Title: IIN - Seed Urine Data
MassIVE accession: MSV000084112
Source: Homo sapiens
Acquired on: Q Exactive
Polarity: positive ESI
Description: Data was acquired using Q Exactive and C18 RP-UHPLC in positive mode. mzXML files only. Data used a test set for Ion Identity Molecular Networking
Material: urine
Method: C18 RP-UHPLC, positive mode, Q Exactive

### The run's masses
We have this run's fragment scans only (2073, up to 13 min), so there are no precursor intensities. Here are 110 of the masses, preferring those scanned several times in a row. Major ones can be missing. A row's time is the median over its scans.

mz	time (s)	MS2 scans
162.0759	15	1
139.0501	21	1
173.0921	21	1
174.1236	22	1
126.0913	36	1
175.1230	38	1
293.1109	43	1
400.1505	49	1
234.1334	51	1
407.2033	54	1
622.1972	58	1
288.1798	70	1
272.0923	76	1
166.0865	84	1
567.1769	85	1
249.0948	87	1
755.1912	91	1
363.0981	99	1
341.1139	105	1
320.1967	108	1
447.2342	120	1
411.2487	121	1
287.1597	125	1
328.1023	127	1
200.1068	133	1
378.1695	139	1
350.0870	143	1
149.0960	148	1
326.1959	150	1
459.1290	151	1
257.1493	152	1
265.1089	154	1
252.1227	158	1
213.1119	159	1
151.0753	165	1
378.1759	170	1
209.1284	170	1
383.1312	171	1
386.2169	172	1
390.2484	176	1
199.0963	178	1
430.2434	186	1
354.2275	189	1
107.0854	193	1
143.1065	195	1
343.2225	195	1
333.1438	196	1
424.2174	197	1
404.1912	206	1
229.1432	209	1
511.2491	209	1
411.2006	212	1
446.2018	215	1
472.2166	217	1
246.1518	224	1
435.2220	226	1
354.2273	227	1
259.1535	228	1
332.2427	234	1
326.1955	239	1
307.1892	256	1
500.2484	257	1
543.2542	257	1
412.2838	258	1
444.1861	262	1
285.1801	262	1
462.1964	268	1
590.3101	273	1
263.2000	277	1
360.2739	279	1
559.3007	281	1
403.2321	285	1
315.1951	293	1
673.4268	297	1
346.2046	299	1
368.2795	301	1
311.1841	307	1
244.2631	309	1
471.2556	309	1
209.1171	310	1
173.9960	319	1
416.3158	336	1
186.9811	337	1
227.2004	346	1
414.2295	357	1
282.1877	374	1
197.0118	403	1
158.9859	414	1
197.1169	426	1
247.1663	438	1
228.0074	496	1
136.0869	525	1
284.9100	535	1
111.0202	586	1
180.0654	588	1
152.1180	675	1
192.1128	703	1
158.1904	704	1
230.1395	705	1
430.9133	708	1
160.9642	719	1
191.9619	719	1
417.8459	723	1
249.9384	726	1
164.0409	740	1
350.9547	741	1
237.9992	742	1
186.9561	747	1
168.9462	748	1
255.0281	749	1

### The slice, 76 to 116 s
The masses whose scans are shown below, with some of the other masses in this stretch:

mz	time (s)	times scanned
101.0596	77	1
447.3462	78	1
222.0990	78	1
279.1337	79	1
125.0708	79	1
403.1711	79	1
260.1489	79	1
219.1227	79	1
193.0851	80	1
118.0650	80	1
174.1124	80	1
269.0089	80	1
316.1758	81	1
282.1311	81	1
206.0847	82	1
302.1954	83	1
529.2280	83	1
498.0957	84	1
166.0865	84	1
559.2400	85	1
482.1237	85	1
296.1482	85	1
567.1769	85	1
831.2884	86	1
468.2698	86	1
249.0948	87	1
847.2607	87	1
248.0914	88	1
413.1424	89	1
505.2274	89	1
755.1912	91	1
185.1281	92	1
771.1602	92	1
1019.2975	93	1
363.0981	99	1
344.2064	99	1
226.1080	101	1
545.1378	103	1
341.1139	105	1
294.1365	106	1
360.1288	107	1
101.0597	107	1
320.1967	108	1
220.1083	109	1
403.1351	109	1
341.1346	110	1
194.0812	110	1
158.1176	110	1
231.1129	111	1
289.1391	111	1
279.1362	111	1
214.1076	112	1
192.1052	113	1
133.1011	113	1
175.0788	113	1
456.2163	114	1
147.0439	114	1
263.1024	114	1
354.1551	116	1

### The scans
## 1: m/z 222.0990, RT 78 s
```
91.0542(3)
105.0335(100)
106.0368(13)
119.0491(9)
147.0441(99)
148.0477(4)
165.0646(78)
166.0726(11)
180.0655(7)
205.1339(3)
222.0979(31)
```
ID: [M+H]+ of C9H11N5O2; best candidate, uncertain: Isosepiapterin, CCC(=O)C1=Nc2c([nH]c(N)nc2=O)NC1. (p = 0.61).
Chance of each structure:
- Isosepiapterin, CCC(=O)C1=Nc2c([nH]c(N)nc2=O)NC1 as [M+H]+ (61%)
- Dihydrobiopterin, CC(O)C(O)C1=Nc2c([nH]c(N)nc2=O)NC1 as [M+H-H2O]+ (8%)
- other (31%)
Annotated peaks:
- 165.0646 = C6H7N5O+•
- 166.0726 = C6H8N5O+ loss of C3H4O
- 222.0979 = C9H12N5O2+ precursor

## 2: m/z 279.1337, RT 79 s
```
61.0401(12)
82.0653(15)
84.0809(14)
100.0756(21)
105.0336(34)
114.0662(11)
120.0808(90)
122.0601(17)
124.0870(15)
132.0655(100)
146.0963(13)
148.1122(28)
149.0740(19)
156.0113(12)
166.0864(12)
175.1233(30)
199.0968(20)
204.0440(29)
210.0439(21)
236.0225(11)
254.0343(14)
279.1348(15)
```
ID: Best ion formula, uncertain: C14H19N2O4+. (p = 0.58). Class: Carboxylic acids and derivatives.
Chance of each structure for C14H18N2O4 [M+H]+:
- NC(Cc1ccccc1)C(=O)N1CC(O)CC1C(=O)O (43%)
- other (57%)
Annotated peaks:
- 82.0653 = C5H8N+
- 84.0809 = C5H10N+
- 100.0756 = C5H10NO+
- 105.0336 = C7H5O+
- 120.0808 = C8H10N+
- 122.0601 = C7H8NO+
- 132.0655 = C5H10NO3+
- 146.0963 = C10H12N+
- 148.1122 = C10H14N+
- 166.0864 = C9H12NO2+
- 175.1233 = C11H15N2+
- 199.0968 = C10H15O4+ loss of C4H4N2
- 279.1348 = C14H19N2O4+ precursor

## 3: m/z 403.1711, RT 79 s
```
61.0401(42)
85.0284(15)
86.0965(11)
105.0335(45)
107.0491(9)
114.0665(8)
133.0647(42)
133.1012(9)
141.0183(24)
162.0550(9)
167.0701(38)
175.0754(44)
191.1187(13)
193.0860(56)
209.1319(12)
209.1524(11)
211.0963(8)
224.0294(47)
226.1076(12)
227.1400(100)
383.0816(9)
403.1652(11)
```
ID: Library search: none. Formula: undetermined. Precursor loses C6H8O6 to 227.1400. Small ions: 141.0183 C6H5O4+, 133.1012 C10H13+, 107.0491 C7H7O+, 86.0965 C5H12N+, 85.0284 C4H5O2+.

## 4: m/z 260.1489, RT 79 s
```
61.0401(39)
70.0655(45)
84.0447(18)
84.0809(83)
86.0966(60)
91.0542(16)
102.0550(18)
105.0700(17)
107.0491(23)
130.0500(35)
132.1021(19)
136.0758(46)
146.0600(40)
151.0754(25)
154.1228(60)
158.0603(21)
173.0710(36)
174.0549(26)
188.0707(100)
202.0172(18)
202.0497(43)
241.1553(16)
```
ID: Likely formula C12H21NO5 ([M+H]+, ion C12H22NO5+). A better scan would help confirm this. (p = 0.70).
Annotated peaks:
- 70.0655 = C4H8N+
- 84.0447 = C4H6NO+
- 84.0809 = C5H10N+
- 86.0966 = C5H12N+
- 91.0542 = C7H7+
- 102.0550 = C4H8NO2+
- 105.0700 = C8H9+
- 107.0491 = C7H7O+
- 130.0500 = C5H8NO3+
- 132.1021 = C6H14NO2+
- 136.0758 = C8H10NO+
- 146.0600 = C9H8NO+
- 151.0754 = C9H11O2+
- 154.1228 = C9H16NO+
- 158.0603 = C10H8NO+

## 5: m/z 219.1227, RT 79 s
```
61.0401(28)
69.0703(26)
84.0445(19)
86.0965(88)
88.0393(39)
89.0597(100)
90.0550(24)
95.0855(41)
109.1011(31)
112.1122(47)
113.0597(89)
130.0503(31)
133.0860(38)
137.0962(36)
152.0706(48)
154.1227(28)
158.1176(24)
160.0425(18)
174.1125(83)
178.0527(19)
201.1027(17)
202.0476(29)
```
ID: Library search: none. Formula: undetermined. Small ions: 174.1125 C8H16NO3+, 158.1176 C8H16NO2+, 154.1227 C9H16NO+, 133.0860 C6H13O3+, 113.0597 C6H9O2+, 112.1122 C7H14N+, 109.1011 C8H13+, 95.0855 C7H11+, 89.0597 C4H9O2+, 86.0965 C5H12N+, 84.0445 C4H6NO+, 69.0703 C5H9+. Commonly read as 133.0860 (polyethylene glycol unit), 89.0597 (polyethylene glycol unit), 86.0965 (leucine or isoleucine immonium), though other structures fit.

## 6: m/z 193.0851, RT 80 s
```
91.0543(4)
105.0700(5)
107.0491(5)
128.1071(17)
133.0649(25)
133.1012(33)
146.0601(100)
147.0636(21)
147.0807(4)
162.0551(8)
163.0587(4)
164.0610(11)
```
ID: Best ion formula, uncertain: C11H13O3+. The call may need more than this one scan. Some main peaks are unassigned, so the spectrum may be mixed.

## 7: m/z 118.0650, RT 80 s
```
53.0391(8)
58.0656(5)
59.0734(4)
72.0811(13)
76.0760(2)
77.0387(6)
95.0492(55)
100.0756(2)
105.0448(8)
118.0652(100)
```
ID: Best ion formula, uncertain: C8H8N+.

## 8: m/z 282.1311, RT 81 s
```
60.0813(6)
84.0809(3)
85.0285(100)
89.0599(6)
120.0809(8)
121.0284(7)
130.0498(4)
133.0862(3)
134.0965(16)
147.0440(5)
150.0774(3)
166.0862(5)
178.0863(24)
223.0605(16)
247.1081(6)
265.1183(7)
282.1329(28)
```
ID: Comes out with scan 4, and the two masses fit one molecule, C12H21NO5, as [M+H]+ there and [M+Na]+ here. That would make the ion C12H21NNaO5+.
Annotated peaks:
- 60.0813 = C3H10N+
- 85.0285 = C4H5O2+
- 89.0599 = C4H9O2+
- 120.0809 = C8H10N+
- 121.0284 = C7H5O2+
- 134.0965 = C9H12N+
- 147.0440 = C9H7O2+
- 166.0862 = C9H12NO2+
- 178.0863 = C10H12NO2+
- 282.1329 = C12H21NNaO5+ precursor

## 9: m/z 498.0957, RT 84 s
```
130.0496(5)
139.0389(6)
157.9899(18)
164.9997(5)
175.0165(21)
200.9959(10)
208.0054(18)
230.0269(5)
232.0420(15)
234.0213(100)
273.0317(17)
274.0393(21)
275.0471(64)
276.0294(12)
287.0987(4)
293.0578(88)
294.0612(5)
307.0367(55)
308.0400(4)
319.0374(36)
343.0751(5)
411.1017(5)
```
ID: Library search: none. Formula: undetermined. Small ions: 139.0389 C7H7O3+, 130.0496 C5H8NO3+.

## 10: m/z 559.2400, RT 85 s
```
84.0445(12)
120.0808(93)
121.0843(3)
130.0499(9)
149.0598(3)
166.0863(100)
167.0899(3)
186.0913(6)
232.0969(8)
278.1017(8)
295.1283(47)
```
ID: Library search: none. Formula: undetermined. Small ions: 130.0499 C5H8NO3+, 120.0808 C8H10N+, 84.0445 C4H6NO+. Commonly read as 120.0808 (phenylalanine immonium), though other structures fit.

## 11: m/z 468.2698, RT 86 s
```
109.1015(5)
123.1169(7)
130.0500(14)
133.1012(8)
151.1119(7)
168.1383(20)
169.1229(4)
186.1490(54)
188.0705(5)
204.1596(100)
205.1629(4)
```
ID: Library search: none. Candidate ion formulas, none certain: C23H38N3O7+ 0.69. If right, neutral C23H37N3O7, [M+H]+. Under C23H38N3O7+: assigned ions: 204.1596 C10H22NO3+, 188.0705 C11H10NO2+, 186.1490 C10H20NO2+, 169.1229 C10H17O2+, 168.1383 C10H18NO+, 151.1119 C10H15O+, 133.1012 C10H13+, 130.0500 C5H8NO3+, 123.1169 C9H15+, 109.1015 C8H13+.

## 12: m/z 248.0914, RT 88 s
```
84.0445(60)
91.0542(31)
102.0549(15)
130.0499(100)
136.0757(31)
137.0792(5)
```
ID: [M+H-H2O]+ of C13H15NO5; a weak lead is N-Phenylacetylglutamic acid, O=C(O)CCC(NC(=O)Cc1ccccc1)C(=O)O or something close to it. (p = 0.63).
Chance of each structure for C13H15NO5 [M+H-H2O]+:
- N-Phenylacetylglutamic acid, O=C(O)CCC(NC(=O)Cc1ccccc1)C(=O)O (45%)
- other (55%)
Annotated peaks:
- 84.0445 = C4H6NO+
- 91.0542 = C7H7+
- 102.0549 = C4H8NO2+
- 130.0499 = C5H8NO3+
- 136.0757 = C8H10NO+

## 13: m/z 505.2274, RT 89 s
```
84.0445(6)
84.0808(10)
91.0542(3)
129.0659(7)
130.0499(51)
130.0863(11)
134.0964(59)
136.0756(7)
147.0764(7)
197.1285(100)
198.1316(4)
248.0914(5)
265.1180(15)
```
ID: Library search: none. Formula: undetermined. Small ions: 147.0764 C5H11N2O3+, 136.0756 C8H10NO+, 134.0964 C9H12N+, 130.0863 C6H12NO2+, 130.0499 C5H8NO3+, 129.0659 C5H9N2O2+, 84.0808 C5H10N+, 84.0445 C4H6NO+.

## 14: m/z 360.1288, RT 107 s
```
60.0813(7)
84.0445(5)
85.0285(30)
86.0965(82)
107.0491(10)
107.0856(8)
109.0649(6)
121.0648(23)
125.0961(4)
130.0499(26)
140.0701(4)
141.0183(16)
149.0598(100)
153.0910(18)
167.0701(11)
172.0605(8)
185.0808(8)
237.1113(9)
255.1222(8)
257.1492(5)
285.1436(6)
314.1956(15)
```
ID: The ion is C15H22NO9+. (p = 1.00).
Annotated peaks:
- 85.0285 = C4H5O2+
- 107.0491 = C7H7O+
- 107.0856 = C8H11+
- 109.0649 = C7H9O+
- 121.0648 = C8H9O+
- 125.0961 = C8H13O+
- 141.0183 = C6H5O4+
- 149.0598 = C9H9O2+
- 153.0910 = C9H13O2+
- 167.0701 = C9H11O3+
- 172.0605 = C7H10NO4+
- 185.0808 = C9H13O4+
- 237.1113 = C13H17O4+
- 255.1222 = C13H19O5+

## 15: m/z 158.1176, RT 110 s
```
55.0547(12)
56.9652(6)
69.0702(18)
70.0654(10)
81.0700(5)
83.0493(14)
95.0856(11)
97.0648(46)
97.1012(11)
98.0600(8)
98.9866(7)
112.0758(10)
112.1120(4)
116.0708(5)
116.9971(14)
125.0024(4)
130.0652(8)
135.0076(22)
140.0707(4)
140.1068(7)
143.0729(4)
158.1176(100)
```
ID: The ion is C8H16NO2+. (p = 0.93).
Annotated peaks:
- 55.0547 = C4H7+
- 69.0702 = C5H9+ loss of C3H7NO2
- 70.0654 = C4H8N+ loss of C4H8O2
- 81.0700 = C6H9+ loss of C2H7NO2
- 83.0493 = C5H7O+ loss of C3H9NO
- 95.0856 = C7H11+ loss of CH5NO2
- 97.0648 = C6H9O+ loss of C2H7NO
- 97.1012 = C7H13+ loss of CH3NO2
- 98.0600 = C5H8NO+ loss of C3H8O
- 112.0758 = C6H10NO+ loss of C2H6O
- 112.1120 = C7H14N+ loss of CH2O2
- 116.0708 = C5H10NO2+ loss of C3H6
- 140.1068 = C8H14NO+ loss of H2O
- 158.1176 = C8H16NO2+ precursor

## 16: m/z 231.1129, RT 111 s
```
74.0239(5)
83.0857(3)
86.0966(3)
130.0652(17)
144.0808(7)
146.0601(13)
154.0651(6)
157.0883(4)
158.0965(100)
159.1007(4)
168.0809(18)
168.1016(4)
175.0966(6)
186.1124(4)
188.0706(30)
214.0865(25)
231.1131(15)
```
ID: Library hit: Tetrahydroharman-3-carboxylic acid; C13H14N2O2; [M+H]+; CC1NC(C(=O)O)Cc2c1[nH]c1ccccc21.
Annotated peaks:
- 74.0239 = C2H4NO2+
- 130.0652 = C9H8N+ indolylmethyl (quinolinium)
- 144.0808 = C10H10N+ loss of C3H5NO2
- 146.0601 = C9H8NO+ loss of C4H7NO
- 154.0651 = C11H8N+ loss of C2H7NO2
- 158.0965 = C11H12N+ loss of C2H3NO2
- 168.0809 = C12H10N+ loss of CH5NO2
- 188.0706 = C11H10NO2+ loss of C2H5N
- 214.0865 = C13H12NO2+ loss of NH3
- 231.1131 = C13H15N2O2+ precursor

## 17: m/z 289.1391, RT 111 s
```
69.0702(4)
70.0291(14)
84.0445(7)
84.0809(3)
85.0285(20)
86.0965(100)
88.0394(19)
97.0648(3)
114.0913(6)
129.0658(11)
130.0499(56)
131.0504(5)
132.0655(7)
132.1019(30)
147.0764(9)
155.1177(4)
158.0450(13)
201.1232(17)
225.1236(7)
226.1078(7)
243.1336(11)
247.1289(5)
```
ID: Likely formula C12H20N2O6 ([M+H]+, ion C12H21N2O6+). (p = 0.99).
Annotated peaks:
- 70.0291 = C3H4NO+
- 84.0445 = C4H6NO+
- 85.0285 = C4H5O2+
- 86.0965 = C5H12N+
- 88.0394 = C3H6NO2+
- 114.0913 = C6H12NO+
- 129.0658 = C5H9N2O2+
- 130.0499 = C5H8NO3+
- 132.0655 = C5H10NO3+
- 132.1019 = C6H14NO2+
- 147.0764 = C5H11N2O3+
- 158.0450 = C6H8NO4+
- 201.1232 = C9H17N2O3+ loss of C3H4O3
- 225.1236 = C11H17N2O3+ loss of CH2O2 + H2O
- 226.1078 = C11H16NO4+ loss of CH5NO2
- 243.1336 = C11H19N2O4+ loss of CH2O2
- 247.1289 = C10H19N2O5+ loss of C2H2O

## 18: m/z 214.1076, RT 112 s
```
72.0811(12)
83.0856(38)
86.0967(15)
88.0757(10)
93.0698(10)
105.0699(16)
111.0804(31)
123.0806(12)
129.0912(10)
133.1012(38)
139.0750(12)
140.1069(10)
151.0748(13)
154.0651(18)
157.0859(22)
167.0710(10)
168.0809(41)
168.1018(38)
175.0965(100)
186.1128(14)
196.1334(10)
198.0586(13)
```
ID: The ion is C10H16NO4+. (p = 1.00).
Annotated peaks:
- 72.0811 = C4H10N+
- 83.0856 = C6H11+
- 86.0967 = C5H12N+
- 88.0757 = C4H10NO+
- 93.0698 = C7H9+
- 105.0699 = C8H9+
- 111.0804 = C7H11O+
- 123.0806 = C8H11O+ loss of C2H5NO3
- 129.0912 = C7H13O2+ loss of C3H3NO2
- 139.0750 = C8H11O2+ loss of C2H5NO2
- 140.1069 = C8H14NO+ loss of C2H2O3
- 151.0748 = C9H11O2+ loss of CH5NO2
- 157.0859 = C8H13O3+ loss of C2H3NO
- 167.0710 = C9H11O3+ loss of CH5NO
- 168.1018 = C9H14NO2+ loss of CH2O2
- 175.0965 = C8H15O4+ loss of C2HN
- 186.1128 = C9H16NO3+ loss of CO

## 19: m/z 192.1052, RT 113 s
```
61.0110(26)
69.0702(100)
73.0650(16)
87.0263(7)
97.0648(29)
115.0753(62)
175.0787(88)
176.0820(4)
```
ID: The ion is C8H18NO2S+. (p = 1.00).
Annotated peaks:
- 61.0110 = C2H5S+
- 69.0702 = C5H9+
- 73.0650 = C4H9O+
- 87.0263 = C4H7S+
- 97.0648 = C6H9O+
- 115.0753 = C6H11O2+ loss of C2H7NS
- 175.0787 = C8H15O2S+ loss of NH3

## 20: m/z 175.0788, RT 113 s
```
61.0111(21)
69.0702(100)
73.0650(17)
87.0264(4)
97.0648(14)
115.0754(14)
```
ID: The ion is C8H15O2S+. (p = 0.94).
Annotated peaks:
- 61.0111 = C2H5S+
- 69.0702 = C5H9+
- 73.0650 = C4H9O+
- 87.0264 = C4H7S+ loss of C4H8O2
- 97.0648 = C6H9O+ loss of C2H6OS
- 115.0754 = C6H11O2+ loss of C2H4S

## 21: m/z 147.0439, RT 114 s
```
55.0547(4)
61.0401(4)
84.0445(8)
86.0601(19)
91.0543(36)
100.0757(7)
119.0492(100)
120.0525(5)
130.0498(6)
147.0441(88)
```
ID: The ion is C9H7O2+. (p = 1.00).
Annotated peaks:
- 91.0543 = C7H7+ loss of C2O2
- 119.0492 = C8H7O+ loss of CO
- 147.0441 = C9H7O2+ precursor

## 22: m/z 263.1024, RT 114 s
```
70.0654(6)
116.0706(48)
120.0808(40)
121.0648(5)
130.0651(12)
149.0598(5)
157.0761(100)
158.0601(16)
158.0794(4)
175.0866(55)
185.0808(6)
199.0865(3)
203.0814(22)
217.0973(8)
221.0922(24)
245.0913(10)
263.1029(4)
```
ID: Likely formula C13H14N2O4 ([M+H]+, ion C13H15N2O4+). (p = 0.97). Class: Indoles and derivatives.
Chance of each structure for C13H14N2O4 [M+H]+:
- CC(=O)N1C(C(=O)O)CC2(O)c3ccccc3NC12 (40%)
- 2-acetamido-3-(2-oxo-1,3-dihydroindol-3-yl)propanoic acid, CC(=O)NC(CC1C(=O)Nc2ccccc21)C(=O)O (16%)
- other (44%)
Annotated peaks:
- 70.0654 = C4H8N+
- 116.0706 = C5H10NO2+
- 120.0808 = C8H10N+
- 121.0648 = C8H9O+
- 130.0651 = C9H8N+
- 149.0598 = C9H9O2+
- 157.0761 = C10H9N2+
- 158.0601 = C10H8NO+
- 175.0866 = C10H11N2O+ loss of C3H4O3
- 185.0808 = C9H13O4+ loss of C4H2N2
- 203.0814 = C11H11N2O2+ loss of C2H4O2
- 217.0973 = C12H13N2O2+ loss of CH2O2
- 221.0922 = C11H13N2O3+ loss of C2H2O
- 245.0913 = C13H13N2O3+ loss of H2O
- 263.1029 = C13H15N2O4+ precursor

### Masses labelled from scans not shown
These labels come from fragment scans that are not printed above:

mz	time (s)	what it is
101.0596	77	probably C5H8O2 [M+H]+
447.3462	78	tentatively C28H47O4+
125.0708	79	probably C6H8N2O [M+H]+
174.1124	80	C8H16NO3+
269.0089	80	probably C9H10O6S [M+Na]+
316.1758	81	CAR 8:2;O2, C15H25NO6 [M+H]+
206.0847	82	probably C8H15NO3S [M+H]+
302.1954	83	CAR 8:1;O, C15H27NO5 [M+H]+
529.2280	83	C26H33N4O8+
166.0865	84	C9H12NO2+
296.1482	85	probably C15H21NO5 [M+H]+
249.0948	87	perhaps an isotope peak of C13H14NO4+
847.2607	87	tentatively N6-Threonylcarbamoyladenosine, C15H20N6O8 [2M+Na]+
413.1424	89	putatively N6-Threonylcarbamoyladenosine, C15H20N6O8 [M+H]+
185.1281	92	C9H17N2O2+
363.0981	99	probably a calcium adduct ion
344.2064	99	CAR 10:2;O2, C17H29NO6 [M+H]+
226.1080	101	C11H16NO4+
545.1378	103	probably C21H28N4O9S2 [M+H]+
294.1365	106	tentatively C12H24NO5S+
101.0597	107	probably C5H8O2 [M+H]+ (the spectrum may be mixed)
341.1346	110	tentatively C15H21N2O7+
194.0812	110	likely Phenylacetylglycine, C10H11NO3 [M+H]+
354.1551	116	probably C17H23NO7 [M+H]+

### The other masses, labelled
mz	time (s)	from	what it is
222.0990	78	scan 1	tentatively Isosepiapterin, C9H11N5O2 [M+H]+
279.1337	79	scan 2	tentatively C14H19N2O4+
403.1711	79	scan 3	unknown
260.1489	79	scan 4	probably C12H21NO5 [M+H]+
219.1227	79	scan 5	unknown
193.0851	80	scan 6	tentatively C11H13O3+ (the spectrum may be mixed)
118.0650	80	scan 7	tentatively C8H8N+
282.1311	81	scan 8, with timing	probably [M+Na]+ of the molecule that gives 260.1489 (C12H21NO5)
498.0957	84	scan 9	unknown
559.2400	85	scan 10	unknown
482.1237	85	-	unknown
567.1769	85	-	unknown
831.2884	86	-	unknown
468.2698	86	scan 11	unknown
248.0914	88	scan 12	tentatively N-Phenylacetylglutamic acid or an isomer, C13H15NO5 [M+H-H2O]+
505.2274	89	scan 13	unknown
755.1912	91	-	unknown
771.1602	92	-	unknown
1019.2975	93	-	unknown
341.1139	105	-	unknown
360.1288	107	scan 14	C15H22NO9+
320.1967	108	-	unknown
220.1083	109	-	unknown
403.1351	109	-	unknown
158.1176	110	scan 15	C8H16NO2+
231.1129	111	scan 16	putatively Tetrahydroharman-3-carboxylic acid, C13H14N2O2 [M+H]+
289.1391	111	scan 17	probably C12H20N2O6 [M+H]+
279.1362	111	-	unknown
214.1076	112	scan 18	C10H16NO4+
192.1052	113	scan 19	C8H18NO2S+
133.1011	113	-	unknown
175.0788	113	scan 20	C8H15O2S+
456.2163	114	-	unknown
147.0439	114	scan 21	C9H7O2+
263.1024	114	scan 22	probably C13H14N2O4 [M+H]+

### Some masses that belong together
- At 79 s, 2 masses probably come from one molecule, C12H21NO5: 260.1489 [M+H]+ and 282.1311 [M+Na]+.